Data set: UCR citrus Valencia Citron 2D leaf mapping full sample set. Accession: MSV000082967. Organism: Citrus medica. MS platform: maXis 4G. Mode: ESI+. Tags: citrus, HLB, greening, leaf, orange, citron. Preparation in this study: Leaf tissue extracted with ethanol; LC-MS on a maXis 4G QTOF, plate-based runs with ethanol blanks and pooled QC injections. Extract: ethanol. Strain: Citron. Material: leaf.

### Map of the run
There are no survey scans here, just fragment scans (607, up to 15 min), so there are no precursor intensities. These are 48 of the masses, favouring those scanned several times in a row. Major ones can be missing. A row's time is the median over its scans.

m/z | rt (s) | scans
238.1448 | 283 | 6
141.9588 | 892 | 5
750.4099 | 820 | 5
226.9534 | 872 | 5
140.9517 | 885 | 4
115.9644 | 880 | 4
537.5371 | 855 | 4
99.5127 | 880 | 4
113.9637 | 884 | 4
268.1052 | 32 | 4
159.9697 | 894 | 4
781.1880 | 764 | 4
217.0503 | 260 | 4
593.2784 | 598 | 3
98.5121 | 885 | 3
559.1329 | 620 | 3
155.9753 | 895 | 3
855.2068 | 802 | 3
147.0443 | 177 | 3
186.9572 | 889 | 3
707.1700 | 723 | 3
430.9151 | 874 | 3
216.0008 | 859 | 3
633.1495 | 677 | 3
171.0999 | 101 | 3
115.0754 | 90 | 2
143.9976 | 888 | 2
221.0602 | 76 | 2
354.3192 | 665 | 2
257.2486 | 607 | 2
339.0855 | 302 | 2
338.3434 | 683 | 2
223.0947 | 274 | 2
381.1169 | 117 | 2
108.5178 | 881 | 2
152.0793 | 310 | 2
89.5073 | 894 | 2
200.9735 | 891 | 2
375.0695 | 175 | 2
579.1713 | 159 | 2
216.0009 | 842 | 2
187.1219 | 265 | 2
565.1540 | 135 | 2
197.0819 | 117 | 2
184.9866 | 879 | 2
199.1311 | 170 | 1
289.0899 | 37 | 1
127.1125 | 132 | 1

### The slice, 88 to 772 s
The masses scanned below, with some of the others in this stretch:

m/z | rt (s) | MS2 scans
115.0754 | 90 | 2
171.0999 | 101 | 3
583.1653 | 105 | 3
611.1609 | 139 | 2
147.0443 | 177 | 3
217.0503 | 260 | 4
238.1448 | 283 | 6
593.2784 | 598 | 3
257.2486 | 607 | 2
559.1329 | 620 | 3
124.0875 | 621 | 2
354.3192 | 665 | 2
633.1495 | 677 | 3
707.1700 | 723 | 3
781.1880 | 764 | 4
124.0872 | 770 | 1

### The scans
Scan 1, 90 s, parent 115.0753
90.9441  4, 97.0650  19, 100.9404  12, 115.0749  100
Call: Ion C6H11O2+, likely [M+H]+ of C6H10O2; structure open. Estimated probability 0.96.
Structure candidates for C6H10O2 [M+H]+, most likely first: 31% Caprolactone, O=C1CCCCCO1; 4% 5-Hexanolide, CC1CCCC(=O)O1; 4% Hexane-2,5-dione, CC(=O)CCC(C)=O; 3% Gamma-Caprolactone, CCC1CCC(=O)O1; 58% not listed
Peaks: m/z 115.0749 C6H11O2+ precursor; m/z 97.0650 C6H9O+ (loss of H2O)

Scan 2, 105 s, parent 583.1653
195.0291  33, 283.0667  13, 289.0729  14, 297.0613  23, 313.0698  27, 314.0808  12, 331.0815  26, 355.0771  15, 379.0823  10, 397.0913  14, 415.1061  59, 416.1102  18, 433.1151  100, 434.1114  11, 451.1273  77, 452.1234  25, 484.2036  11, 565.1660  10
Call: Ion C26H31O15+, likely [M+H]+ of C26H30O15; structure open. Estimated probability 0.92.
Peaks: m/z 415.1061 C14H23O14+; m/z 331.0815 C17H15O7+; m/z 313.0698 C17H13O6+; m/z 297.0613 C13H13O8+; m/z 283.0667 C9H15O10+; m/z 195.0291 C9H7O5+

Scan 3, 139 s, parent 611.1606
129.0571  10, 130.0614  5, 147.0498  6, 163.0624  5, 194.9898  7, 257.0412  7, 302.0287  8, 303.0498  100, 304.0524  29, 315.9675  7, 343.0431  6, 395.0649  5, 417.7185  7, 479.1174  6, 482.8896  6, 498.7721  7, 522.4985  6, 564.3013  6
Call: Composition C27H31O16+; not identified further. Estimated probability 1.00. Class: Flavonoids.
Peaks: m/z 479.1174 C22H23O12+; m/z 395.0649 C10H19O16+; m/z 343.0431 C17H11O8+; m/z 303.0498 C15H11O7+

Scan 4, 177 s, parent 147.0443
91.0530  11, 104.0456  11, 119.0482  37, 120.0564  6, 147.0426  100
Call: Composition C9H7O2+; not identified further. Estimated probability 0.99.
Peaks: m/z 147.0426 C9H7O2+ precursor; m/z 119.0482 C8H7O+ (loss of CO); m/z 91.0530 C7H7+ (loss of C2O2)

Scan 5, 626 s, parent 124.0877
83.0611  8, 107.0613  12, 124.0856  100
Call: Composition C6H10N3+; not identified further. Estimated probability 1.00.
Peaks: m/z 124.0856 C6H10N3+ precursor; m/z 107.0613 C6H7N2+ (loss of NH3); m/z 83.0611 C4H7N2+ (loss of C2H3N)

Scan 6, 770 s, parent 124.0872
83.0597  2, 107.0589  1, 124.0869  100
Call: Composition C6H10N3+; not identified further. Estimated probability 1.00.
Peaks: m/z 124.0869 C6H10N3+ precursor; m/z 107.0589 C6H7N2+ (loss of NH3); m/z 83.0597 C4H7N2+ (loss of C2H3N)

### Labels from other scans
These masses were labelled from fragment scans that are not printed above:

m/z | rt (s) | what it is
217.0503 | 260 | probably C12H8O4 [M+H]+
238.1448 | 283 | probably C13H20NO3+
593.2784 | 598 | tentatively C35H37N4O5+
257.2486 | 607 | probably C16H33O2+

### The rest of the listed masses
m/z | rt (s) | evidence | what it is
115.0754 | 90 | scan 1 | probably C6H10O2 [M+H]+
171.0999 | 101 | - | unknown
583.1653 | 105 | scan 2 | probably C26H30O15 [M+H]+
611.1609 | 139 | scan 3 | C27H31O16+
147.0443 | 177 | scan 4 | C9H7O2+
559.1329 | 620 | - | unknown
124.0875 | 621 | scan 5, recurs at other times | C6H10N3+ (perhaps background, or a peak's tail)
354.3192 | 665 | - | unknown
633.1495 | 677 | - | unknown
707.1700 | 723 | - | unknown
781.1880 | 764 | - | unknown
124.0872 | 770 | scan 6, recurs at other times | C6H10N3+ (perhaps background, or a peak's tail)